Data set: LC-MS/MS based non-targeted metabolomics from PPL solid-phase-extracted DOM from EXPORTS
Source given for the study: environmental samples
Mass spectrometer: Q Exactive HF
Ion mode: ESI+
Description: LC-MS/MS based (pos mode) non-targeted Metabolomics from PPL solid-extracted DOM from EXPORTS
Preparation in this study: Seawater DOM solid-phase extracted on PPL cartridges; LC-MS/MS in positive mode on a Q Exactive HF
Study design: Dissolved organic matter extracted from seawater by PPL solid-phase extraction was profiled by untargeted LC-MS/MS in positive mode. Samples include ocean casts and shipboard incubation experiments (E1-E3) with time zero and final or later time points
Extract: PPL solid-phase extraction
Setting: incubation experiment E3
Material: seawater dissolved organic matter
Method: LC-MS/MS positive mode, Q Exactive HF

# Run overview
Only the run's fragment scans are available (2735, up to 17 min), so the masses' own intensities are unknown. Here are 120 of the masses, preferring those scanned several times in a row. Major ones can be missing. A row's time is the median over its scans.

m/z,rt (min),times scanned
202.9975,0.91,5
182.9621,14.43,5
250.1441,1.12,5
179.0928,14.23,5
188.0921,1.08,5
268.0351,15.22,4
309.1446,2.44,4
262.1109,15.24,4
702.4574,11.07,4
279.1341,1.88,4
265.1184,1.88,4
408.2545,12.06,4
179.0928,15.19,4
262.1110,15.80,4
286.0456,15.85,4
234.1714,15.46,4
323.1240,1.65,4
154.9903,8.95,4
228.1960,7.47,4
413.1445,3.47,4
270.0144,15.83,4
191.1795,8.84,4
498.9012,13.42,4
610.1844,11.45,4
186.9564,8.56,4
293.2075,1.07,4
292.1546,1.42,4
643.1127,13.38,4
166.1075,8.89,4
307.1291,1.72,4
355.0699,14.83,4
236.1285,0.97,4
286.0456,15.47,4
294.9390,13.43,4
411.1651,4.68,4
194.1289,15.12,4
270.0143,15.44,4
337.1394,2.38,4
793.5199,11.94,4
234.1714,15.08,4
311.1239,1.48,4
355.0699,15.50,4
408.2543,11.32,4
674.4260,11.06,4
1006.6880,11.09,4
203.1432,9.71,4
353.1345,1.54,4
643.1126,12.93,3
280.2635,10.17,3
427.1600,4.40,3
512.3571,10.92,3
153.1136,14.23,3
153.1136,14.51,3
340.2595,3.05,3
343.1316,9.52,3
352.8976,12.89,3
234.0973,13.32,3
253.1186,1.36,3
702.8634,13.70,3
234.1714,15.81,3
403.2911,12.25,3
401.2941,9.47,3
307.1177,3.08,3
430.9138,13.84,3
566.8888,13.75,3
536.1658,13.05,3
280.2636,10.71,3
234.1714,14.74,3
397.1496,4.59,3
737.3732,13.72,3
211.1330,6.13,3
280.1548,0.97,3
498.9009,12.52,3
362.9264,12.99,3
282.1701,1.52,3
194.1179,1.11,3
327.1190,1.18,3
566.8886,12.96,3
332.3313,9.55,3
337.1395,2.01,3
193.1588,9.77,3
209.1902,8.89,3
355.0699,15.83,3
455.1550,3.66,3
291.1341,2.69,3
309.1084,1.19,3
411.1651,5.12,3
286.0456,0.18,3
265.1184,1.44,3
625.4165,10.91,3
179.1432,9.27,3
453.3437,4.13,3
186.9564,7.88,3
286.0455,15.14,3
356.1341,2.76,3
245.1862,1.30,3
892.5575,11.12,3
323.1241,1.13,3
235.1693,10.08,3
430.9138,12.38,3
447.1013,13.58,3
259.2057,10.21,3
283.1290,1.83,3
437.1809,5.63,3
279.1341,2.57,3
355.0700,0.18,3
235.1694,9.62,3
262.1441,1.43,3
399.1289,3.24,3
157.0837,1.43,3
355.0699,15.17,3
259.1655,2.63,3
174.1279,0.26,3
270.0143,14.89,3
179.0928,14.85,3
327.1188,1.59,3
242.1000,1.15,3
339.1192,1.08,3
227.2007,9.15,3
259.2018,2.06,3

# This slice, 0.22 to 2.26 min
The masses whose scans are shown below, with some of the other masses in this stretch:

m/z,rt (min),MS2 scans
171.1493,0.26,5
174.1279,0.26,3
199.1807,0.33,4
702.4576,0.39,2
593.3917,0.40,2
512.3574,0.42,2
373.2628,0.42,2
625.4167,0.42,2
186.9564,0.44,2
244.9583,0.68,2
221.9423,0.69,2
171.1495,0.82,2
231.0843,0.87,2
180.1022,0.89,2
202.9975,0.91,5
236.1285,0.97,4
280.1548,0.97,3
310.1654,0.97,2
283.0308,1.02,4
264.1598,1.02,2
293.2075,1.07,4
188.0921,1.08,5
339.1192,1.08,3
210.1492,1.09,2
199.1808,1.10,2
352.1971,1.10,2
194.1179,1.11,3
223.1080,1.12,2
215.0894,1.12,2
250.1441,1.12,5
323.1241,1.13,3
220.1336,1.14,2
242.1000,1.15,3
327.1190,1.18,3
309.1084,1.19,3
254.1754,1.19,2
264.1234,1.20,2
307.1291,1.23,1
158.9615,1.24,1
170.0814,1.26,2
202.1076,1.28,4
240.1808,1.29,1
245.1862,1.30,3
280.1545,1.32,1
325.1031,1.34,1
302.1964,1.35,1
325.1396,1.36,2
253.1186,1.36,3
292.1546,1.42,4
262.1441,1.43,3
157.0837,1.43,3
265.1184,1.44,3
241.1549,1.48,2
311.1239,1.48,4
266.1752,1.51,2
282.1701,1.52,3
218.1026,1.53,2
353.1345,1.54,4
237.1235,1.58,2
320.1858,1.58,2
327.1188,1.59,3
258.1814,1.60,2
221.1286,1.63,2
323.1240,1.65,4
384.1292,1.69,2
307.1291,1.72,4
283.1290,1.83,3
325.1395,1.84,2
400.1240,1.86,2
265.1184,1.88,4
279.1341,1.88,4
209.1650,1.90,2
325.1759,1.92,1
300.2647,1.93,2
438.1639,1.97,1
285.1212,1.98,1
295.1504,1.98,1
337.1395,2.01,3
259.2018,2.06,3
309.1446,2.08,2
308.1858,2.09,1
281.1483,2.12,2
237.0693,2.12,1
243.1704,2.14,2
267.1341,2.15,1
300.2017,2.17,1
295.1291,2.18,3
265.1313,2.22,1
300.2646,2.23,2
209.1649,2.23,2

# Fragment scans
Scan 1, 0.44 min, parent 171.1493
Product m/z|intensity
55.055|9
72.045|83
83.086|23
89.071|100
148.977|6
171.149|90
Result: C9H19N2O+; most likely C9H18N2O as [M+H]+. No structure assigned. Confidence 0.90.
Assigned peaks:
  55.055: C4H7+
  72.045: C3H6NO+
  83.086: C6H11+
  89.071: C3H9N2O+
  171.149: C9H19N2O+ (precursor)
Chance of each structure for C9H18N2O [M+H]+:
  3-Cyclohexyl-1,1-dimethylurea, CN(C)C(=O)NC1CCCCC1: 14%
  something else: 86%

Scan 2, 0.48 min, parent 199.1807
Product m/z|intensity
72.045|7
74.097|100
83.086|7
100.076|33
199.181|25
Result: C11H23N2O+; most likely C11H22N2O as [M+H]+. No structure assigned. Confidence 0.96. Class: Organic carbonic acids and derivatives.
Assigned peaks:
  72.045: C3H6NO+
  74.097: C4H12N+
  83.086: C6H11+
  100.076: C5H10NO+
  199.181: C11H23N2O+ (precursor)
Chance of each structure for C11H22N2O [M+H]+:
  3-cyclohexyl-1,1-diethylurea, CCN(CC)C(=O)NC1CCCCC1: 20%
  something else: 80%

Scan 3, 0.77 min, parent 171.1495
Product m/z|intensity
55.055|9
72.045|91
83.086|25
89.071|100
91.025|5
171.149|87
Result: C9H19N2O+; most likely C9H18N2O as [M+H]+. No structure assigned. Confidence 0.90.
Assigned peaks:
  55.055: C4H7+
  72.045: C3H6NO+
  83.086: C6H11+
  89.071: C3H9N2O+
  171.149: C9H19N2O+ (precursor)
Chance of each structure for C9H18N2O [M+H]+:
  3-Cyclohexyl-1,1-dimethylurea, CN(C)C(=O)NC1CCCCC1: 14%
  something else: 86%

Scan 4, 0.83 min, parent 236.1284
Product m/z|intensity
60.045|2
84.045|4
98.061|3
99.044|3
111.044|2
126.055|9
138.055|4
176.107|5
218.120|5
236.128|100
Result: Ion formula C13H18NO3+; adduct and structure open. Confidence 0.99.
Assigned peaks:
  60.045: C2H6NO+
  84.045: C4H6NO+
  98.061: C5H8NO+
  99.044: C5H7O2+
  111.044: C6H7O2+
  126.055: C6H8NO2+
  138.055: C7H8NO2+
  176.107: C11H14NO+
  236.128: C13H18NO3+ (precursor)

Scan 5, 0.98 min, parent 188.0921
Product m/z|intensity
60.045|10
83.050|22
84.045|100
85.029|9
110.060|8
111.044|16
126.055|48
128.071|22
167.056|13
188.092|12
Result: Ion formula C8H14NO4+; adduct and structure open. Confidence 1.00. Class: Organooxygen compounds.
Assigned peaks:
  60.045: C2H6NO+
  83.050: C5H7O+
  84.045: C4H6NO+
  85.029: C4H5O2+
  110.060: C6H8NO+
  111.044: C6H7O2+
  126.055: C6H8NO2+
  128.071: C6H10NO2+
  188.092: C8H14NO4+ (precursor)

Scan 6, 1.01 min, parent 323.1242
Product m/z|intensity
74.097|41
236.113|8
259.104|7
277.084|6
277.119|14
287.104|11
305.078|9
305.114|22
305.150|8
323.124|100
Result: Ion formula C15H19N2O6+; adduct and structure open. Confidence 0.96.
Assigned peaks:
  74.097: C4H12N+
  277.119: C14H17N2O4+
  287.104: C15H15N2O4+
  305.114: C15H17N2O5+
  323.124: C15H19N2O6+ (precursor)

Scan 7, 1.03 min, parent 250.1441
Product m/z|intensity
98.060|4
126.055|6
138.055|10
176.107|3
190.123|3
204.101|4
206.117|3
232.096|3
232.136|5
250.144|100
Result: Ion formula C14H20NO3+; adduct and structure open. Confidence 0.99.
Assigned peaks:
  98.060: C5H8NO+
  126.055: C6H8NO2+
  138.055: C7H8NO2+
  176.107: C11H14NO+
  190.123: C12H16NO+
  250.144: C14H20NO3+ (precursor)

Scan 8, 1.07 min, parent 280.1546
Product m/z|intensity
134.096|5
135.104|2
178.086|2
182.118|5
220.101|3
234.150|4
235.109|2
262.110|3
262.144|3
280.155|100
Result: Ion formula C15H22NO4+; adduct and structure open. Confidence 1.00.
Assigned peaks:
  134.096: C9H12N+
  135.104: C9H13N+•
  178.086: C10H12NO2+
  182.118: C10H16NO2+
  234.150: C14H20NO2+
  262.144: C15H20NO3+
  280.155: C15H22NO4+ (precursor)

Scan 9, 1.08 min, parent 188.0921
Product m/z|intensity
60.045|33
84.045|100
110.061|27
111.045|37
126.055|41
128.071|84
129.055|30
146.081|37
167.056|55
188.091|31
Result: Ion formula C8H14NO4+; adduct and structure open. Confidence 1.00. Class: Organooxygen compounds.
Assigned peaks:
  60.045: C2H6NO+
  84.045: C4H6NO+
  110.061: C6H8NO+
  111.045: C6H7O2+
  126.055: C6H8NO2+
  128.071: C6H10NO2+
  129.055: C6H9O3+
  146.081: C6H12NO3+
  188.091: C8H14NO4+ (precursor)

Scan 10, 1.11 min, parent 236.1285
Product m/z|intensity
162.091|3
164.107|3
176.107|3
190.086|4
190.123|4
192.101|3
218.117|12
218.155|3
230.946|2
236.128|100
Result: Ion formula C13H18NO3+; adduct and structure open. Confidence 1.00.
Assigned peaks:
  162.091: C10H12NO+
  164.107: C10H14NO+
  176.107: C11H14NO+
  190.086: C11H12NO2+
  190.123: C12H16NO+
  218.117: C13H16NO2+
  236.128: C13H18NO3+ (precursor)
Chance of each structure for C13H17NO3 [M+H]+:
  Virosine B, O=C1C=C2CC3C(O)CC2(O1)C1CCCCN31: 16%
  O=C1C=C2CC(O)C3CC2(O1)C1CCCCN31: 4%
  O=C1C=C2C(O)CC3CC2(O1)C1CCCCN31: 3%
  something else: 77%

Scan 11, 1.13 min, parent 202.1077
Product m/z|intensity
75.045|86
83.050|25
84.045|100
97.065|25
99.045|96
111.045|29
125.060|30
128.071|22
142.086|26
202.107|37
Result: Ion formula C9H16NO4+; adduct and structure open. Confidence 1.00.
Assigned peaks:
  75.045: C3H7O2+
  83.050: C5H7O+
  84.045: C4H6NO+
  97.065: C6H9O+
  99.045: C5H7O2+
  111.045: C6H7O2+
  125.060: C7H9O2+
  128.071: C6H10NO2+
  142.086: C7H12NO2+
  202.107: C9H16NO4+ (precursor)

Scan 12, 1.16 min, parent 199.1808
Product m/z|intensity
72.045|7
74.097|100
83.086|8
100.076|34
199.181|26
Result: C11H23N2O+; most likely C11H22N2O as [M+H]+. No structure assigned. Confidence 0.95. Class: Organic carbonic acids and derivatives.
Assigned peaks:
  72.045: C3H6NO+
  74.097: C4H12N+
  83.086: C6H11+
  100.076: C5H10NO+
  199.181: C11H23N2O+ (precursor)
Chance of each structure for C11H22N2O [M+H]+:
  3-cyclohexyl-1,1-diethylurea, CCN(CC)C(=O)NC1CCCCC1: 20%
  something else: 80%

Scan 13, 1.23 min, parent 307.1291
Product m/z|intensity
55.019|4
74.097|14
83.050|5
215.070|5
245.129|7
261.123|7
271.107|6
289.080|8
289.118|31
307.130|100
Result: Ion formula C15H19N2O5+; adduct and structure open. This scan alone may not settle the call. Confidence 0.93.
Assigned peaks:
  55.019: C3H3O+
  74.097: C4H12N+
  83.050: C5H7O+
  215.070: C13H11O3+
  245.129: C14H17N2O2+
  261.123: C14H17N2O3+
  289.118: C15H17N2O4+
  307.130: C15H19N2O5+ (precursor)

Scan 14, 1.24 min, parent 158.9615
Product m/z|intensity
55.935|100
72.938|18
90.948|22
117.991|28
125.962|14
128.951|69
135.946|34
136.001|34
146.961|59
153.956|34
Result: Reads as salt cluster ion. Confidence 0.80.

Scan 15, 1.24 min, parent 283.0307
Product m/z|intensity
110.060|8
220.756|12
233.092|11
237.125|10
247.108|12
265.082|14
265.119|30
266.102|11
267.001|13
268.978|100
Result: No confident formula. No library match.

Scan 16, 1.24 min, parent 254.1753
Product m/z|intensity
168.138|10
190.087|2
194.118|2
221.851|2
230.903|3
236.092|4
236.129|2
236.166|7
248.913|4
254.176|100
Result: Ion formula C14H24NO3+; adduct and structure open. This ion alone may not settle the call. Confidence 0.98.
Assigned peaks:
  168.138: C10H18NO+
  194.118: C11H16NO2+
  236.166: C14H22NO2+
  254.176: C14H24NO3+ (precursor)

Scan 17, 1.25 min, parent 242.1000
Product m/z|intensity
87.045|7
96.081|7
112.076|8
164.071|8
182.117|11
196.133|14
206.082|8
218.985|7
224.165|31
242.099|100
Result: Ion formula C9H17NNaO5+; adduct and structure open. This ion alone may not settle the call.

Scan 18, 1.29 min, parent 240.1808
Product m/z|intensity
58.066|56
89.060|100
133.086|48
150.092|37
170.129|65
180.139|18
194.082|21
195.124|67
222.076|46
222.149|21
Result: Best ion formula, uncertain: C10H26NO5+. This spectrum alone may not be enough to confirm it.

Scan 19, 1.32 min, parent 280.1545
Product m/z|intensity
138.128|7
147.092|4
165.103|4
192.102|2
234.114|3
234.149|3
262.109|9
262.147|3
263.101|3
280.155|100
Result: Ion formula C15H22NO4+; adduct and structure open. This scan alone may not settle the call.

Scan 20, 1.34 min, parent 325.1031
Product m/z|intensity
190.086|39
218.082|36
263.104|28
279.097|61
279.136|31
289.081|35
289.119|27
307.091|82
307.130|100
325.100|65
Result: Best ion formula, uncertain: C14H17N2O7+. This scan alone may not settle the call. Confidence 0.80.
Assigned peaks:
  190.086: C11H12NO2+
  218.082: C12H12NO3+
  263.104: C13H15N2O4+
Chance of each structure for C14H16N2O7 [M+H]+:
  Portulacaxanthin I, O=C(O)C1=CC(=CC=[N+]2CC(O)CC2C(=O)[O-])CC(C(=O)O)N1: 7%
  COc1cc(N2C(=O)NC(CC(=O)O)C2=O)cc(OC)c1OC: 6%
  something else: 87%

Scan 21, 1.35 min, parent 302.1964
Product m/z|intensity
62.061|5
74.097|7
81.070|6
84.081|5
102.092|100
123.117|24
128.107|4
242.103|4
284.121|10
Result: [M+H]+ of C15H27NO5; best candidate, uncertain: CC1(C)CC(OC(=O)CCC(=O)O)CC(C)(C)N1CCO. Confidence 0.61.
Assigned peaks:
  62.061: C2H8NO+
  74.097: C4H12N+
  81.070: C6H9+
  84.081: C5H10N+
  102.092: C5H12NO+
  123.117: C9H15+
  128.107: C7H14NO+
Chance of each structure for C15H27NO5 [M+H]+:
  CC1(C)CC(OC(=O)CCC(=O)O)CC(C)(C)N1CCO: 61%
  CC1(C)CC(O)CC(C)(C)N1CCOC(=O)CCC(=O)O: 5%
  CCON1C(C)(C)CC(OC(=O)CCC(=O)O)CC1(C)C: 4%
  CC(O)N1C(C)(C)CC(OC(=O)CCC(=O)O)CC1(C)C: 3%
  something else: 27%

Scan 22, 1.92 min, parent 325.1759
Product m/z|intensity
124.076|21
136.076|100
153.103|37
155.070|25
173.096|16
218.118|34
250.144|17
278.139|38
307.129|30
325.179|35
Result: Best ion formula, uncertain: C16H25N2O5+. Confidence 0.60.
Assigned peaks:
  124.076: C7H10NO+
  136.076: C8H10NO+
  153.103: C8H13N2O+
  155.070: C8H11O3+
  173.096: C12H13O+
  218.118: C13H16NO2+
  250.144: C14H20NO3+
  278.139: C15H20NO4+
  325.179: C16H25N2O5+ (precursor)

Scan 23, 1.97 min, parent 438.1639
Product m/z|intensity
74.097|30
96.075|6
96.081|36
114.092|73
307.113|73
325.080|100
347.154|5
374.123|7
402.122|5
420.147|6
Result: Candidate ion formulas, none certain: C27H24N3OS+ 0.63. If right, neutral C27H23N3OS, [M+H]+. If C27H24N3OS+: fragment formulas: 325.080 C21H13N2S+, 307.113 C23H15O+, 114.092 C6H12NO+, 96.081 C6H10N+, 74.097 C4H12N+. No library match.

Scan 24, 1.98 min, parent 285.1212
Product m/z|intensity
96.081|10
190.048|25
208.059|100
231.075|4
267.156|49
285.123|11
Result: Best ion formula, uncertain: C14H18N2NaO3+. This ion alone may not settle the call. Some main peaks are unassigned, so the spectrum may be mixed.

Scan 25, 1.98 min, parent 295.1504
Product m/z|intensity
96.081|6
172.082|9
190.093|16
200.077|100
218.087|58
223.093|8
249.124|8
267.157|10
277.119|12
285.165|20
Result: Precursor loses CO to 267.157. By mass alone: 96.081 C6H10N+. No confident formula. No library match.

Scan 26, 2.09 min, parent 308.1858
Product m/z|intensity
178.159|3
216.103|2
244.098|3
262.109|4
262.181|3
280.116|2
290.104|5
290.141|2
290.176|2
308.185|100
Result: C17H26NO4+; most likely C17H25NO4 as [M+H]+. No structure assigned. Confidence 0.81.
Assigned peaks:
  178.159: C12H20N+
  262.181: C16H24NO2+
  290.176: C17H24NO3+
  308.185: C17H26NO4+ (precursor)

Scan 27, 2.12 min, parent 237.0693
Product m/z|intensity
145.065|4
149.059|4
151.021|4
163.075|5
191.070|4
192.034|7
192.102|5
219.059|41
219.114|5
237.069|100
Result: C11H13N2O2S+; most likely C11H12N2O2S as [M+H]+. No structure assigned. Confidence 0.77.
Assigned peaks:
  145.065: C10H9O+
  149.059: C9H9O2+
  151.021: C8H7OS+
  163.075: C10H11O2+
  219.059: C11H11N2OS+
  237.069: C11H13N2O2S+ (precursor)

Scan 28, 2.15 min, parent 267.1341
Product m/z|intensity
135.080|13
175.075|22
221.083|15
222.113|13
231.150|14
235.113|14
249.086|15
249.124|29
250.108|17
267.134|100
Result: Best ion formula, uncertain: C13H19N2O4+. Confidence 0.82.
Assigned peaks:
  135.080: C9H11O+
  222.113: C12H16NO3+
  249.124: C13H17N2O3+
  250.108: C13H16NO4+
  267.134: C13H19N2O4+ (precursor)

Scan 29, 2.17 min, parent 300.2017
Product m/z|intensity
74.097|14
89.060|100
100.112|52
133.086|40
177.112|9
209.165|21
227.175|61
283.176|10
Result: Ion formula C12H30NO7+; adduct and structure open. Confidence 1.00. Class: Organooxygen compounds.
Assigned peaks:
  89.060: C4H9O2+
  133.086: C6H13O3+
  283.176: C12H27O7+

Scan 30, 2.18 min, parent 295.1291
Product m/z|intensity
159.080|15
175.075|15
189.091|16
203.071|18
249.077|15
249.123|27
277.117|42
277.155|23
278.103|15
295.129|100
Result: Best ion formula, uncertain: C14H19N2O5+. Confidence 0.87.
Assigned peaks:
  159.080: C11H11O+
  175.075: C11H11O2+
  189.091: C12H13O2+
  203.071: C12H11O3+
  249.077: C13H13O5+
  278.103: C14H16NO5+
  295.129: C14H19N2O5+ (precursor)

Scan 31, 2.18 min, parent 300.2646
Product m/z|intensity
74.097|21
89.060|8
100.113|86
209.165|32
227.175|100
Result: Candidate ion formulas, none certain: C16H34N3O2+ 0.82. If right, neutral C16H33N3O2, [M+H]+. If C16H34N3O2+: fragments: 227.175 C12H23N2O2+, 100.113 C6H14N+, 74.097 C4H12N+. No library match.

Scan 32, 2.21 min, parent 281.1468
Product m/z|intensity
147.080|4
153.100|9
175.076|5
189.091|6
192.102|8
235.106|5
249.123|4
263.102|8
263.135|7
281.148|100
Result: C12H22N2NaO4+; most likely C12H22N2O4 as [M+Na]+. No structure assigned. This scan alone may not settle the call. Confidence 0.72.
Assigned peaks:
  147.080: C10H11O+
  153.100: C6H14N2NaO+
  175.076: C11H11O2+
  189.091: C12H13O2+
  192.102: C11H14NO2+
  235.106: C10H16N2NaO3+
  281.148: C12H22N2NaO4+ (precursor)

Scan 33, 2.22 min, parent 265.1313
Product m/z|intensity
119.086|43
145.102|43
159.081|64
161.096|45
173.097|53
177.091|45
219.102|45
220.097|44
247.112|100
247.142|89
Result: Ion formula C12H22KN2O2+; adduct and structure open. This ion alone may not settle the call. Confidence 0.92.
Assigned peaks:
  119.086: C9H11+
  145.102: C11H13+
  161.096: C11H13O+

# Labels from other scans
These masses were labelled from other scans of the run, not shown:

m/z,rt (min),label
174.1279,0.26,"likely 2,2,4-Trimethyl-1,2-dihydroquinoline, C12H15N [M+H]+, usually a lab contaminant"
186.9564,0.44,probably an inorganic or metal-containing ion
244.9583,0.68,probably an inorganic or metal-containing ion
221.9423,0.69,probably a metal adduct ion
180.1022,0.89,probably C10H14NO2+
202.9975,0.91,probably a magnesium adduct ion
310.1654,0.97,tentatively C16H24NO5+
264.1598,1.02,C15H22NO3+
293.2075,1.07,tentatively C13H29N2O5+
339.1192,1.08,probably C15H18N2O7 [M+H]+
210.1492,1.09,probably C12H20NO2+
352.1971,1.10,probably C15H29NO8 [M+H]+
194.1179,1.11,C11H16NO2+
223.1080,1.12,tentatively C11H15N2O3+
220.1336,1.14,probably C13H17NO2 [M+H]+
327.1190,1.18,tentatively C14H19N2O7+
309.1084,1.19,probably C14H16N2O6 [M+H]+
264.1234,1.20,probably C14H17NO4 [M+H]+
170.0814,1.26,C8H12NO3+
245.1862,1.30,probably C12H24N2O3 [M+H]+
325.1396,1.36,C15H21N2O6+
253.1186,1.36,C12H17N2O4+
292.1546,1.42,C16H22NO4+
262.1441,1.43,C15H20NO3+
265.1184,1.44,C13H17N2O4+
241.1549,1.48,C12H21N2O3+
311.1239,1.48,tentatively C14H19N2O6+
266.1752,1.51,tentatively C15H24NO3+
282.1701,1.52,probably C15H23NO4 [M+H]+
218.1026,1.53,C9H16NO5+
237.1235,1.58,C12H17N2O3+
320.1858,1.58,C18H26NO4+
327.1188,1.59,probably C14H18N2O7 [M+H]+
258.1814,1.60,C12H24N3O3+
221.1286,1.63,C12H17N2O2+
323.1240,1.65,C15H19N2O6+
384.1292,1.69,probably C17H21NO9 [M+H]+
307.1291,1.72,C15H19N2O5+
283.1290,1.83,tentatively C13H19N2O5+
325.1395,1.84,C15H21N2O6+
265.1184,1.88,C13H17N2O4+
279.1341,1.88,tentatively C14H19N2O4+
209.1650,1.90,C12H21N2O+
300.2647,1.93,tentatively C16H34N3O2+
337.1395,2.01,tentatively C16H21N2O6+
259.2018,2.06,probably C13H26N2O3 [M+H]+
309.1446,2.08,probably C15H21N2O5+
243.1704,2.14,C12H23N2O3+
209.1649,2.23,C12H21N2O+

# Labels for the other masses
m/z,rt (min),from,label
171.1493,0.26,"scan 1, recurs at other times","probably C9H18N2O [M+H]+ (perhaps background, or a peak's tail)"
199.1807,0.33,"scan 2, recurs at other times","probably C11H22N2O [M+H]+ (perhaps background, or a peak's tail)"
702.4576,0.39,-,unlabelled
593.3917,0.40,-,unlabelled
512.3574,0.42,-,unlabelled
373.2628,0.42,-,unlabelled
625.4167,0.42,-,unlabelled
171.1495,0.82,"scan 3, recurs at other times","probably C9H18N2O [M+H]+ (perhaps background, or a peak's tail)"
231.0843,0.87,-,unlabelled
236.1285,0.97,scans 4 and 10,C13H18NO3+
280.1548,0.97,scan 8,C15H22NO4+
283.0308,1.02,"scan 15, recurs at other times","unlabelled (perhaps background, or a peak's tail)"
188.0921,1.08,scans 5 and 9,C8H14NO4+
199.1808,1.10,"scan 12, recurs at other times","probably C11H22N2O [M+H]+ (perhaps background, or a peak's tail)"
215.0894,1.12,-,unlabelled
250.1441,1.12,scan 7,C14H20NO3+
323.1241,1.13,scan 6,C15H19N2O6+
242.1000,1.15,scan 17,probably C9H17NNaO5+
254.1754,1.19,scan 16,probably C14H24NO3+
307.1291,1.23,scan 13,probably C15H19N2O5+
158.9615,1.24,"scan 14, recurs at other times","probably a salt cluster ion (perhaps background, or a peak's tail)"
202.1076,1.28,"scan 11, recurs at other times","C9H16NO4+ (perhaps background, or a peak's tail)"
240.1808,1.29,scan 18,"tentatively C10H26NO5+, in a PEG-type series, so probably a contaminant"
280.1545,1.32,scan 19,probably C15H22NO4+
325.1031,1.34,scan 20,tentatively C14H17N2O7+
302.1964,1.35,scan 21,"tentatively CC1(C)CC(OC(=O)CCC(=O)O)CC(C)(C)N1CCO, C15H27NO5 [M+H]+, usually a lab contaminant"
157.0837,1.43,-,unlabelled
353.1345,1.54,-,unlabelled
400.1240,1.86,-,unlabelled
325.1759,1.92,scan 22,tentatively C16H25N2O5+
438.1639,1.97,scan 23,unlabelled
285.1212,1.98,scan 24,tentatively C14H18N2NaO3+ (the spectrum may be mixed)
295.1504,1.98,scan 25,unlabelled
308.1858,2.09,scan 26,probably C17H25NO4 [M+H]+
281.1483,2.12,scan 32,probably C12H22N2O4 [M+Na]+
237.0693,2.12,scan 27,probably C11H12N2O2S [M+H]+
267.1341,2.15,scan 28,tentatively C13H19N2O4+
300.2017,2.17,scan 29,C12H30NO7+
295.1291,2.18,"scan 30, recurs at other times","tentatively C14H19N2O5+ (perhaps background, or a peak's tail)"
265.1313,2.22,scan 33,probably C12H22KN2O2+
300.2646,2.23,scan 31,unlabelled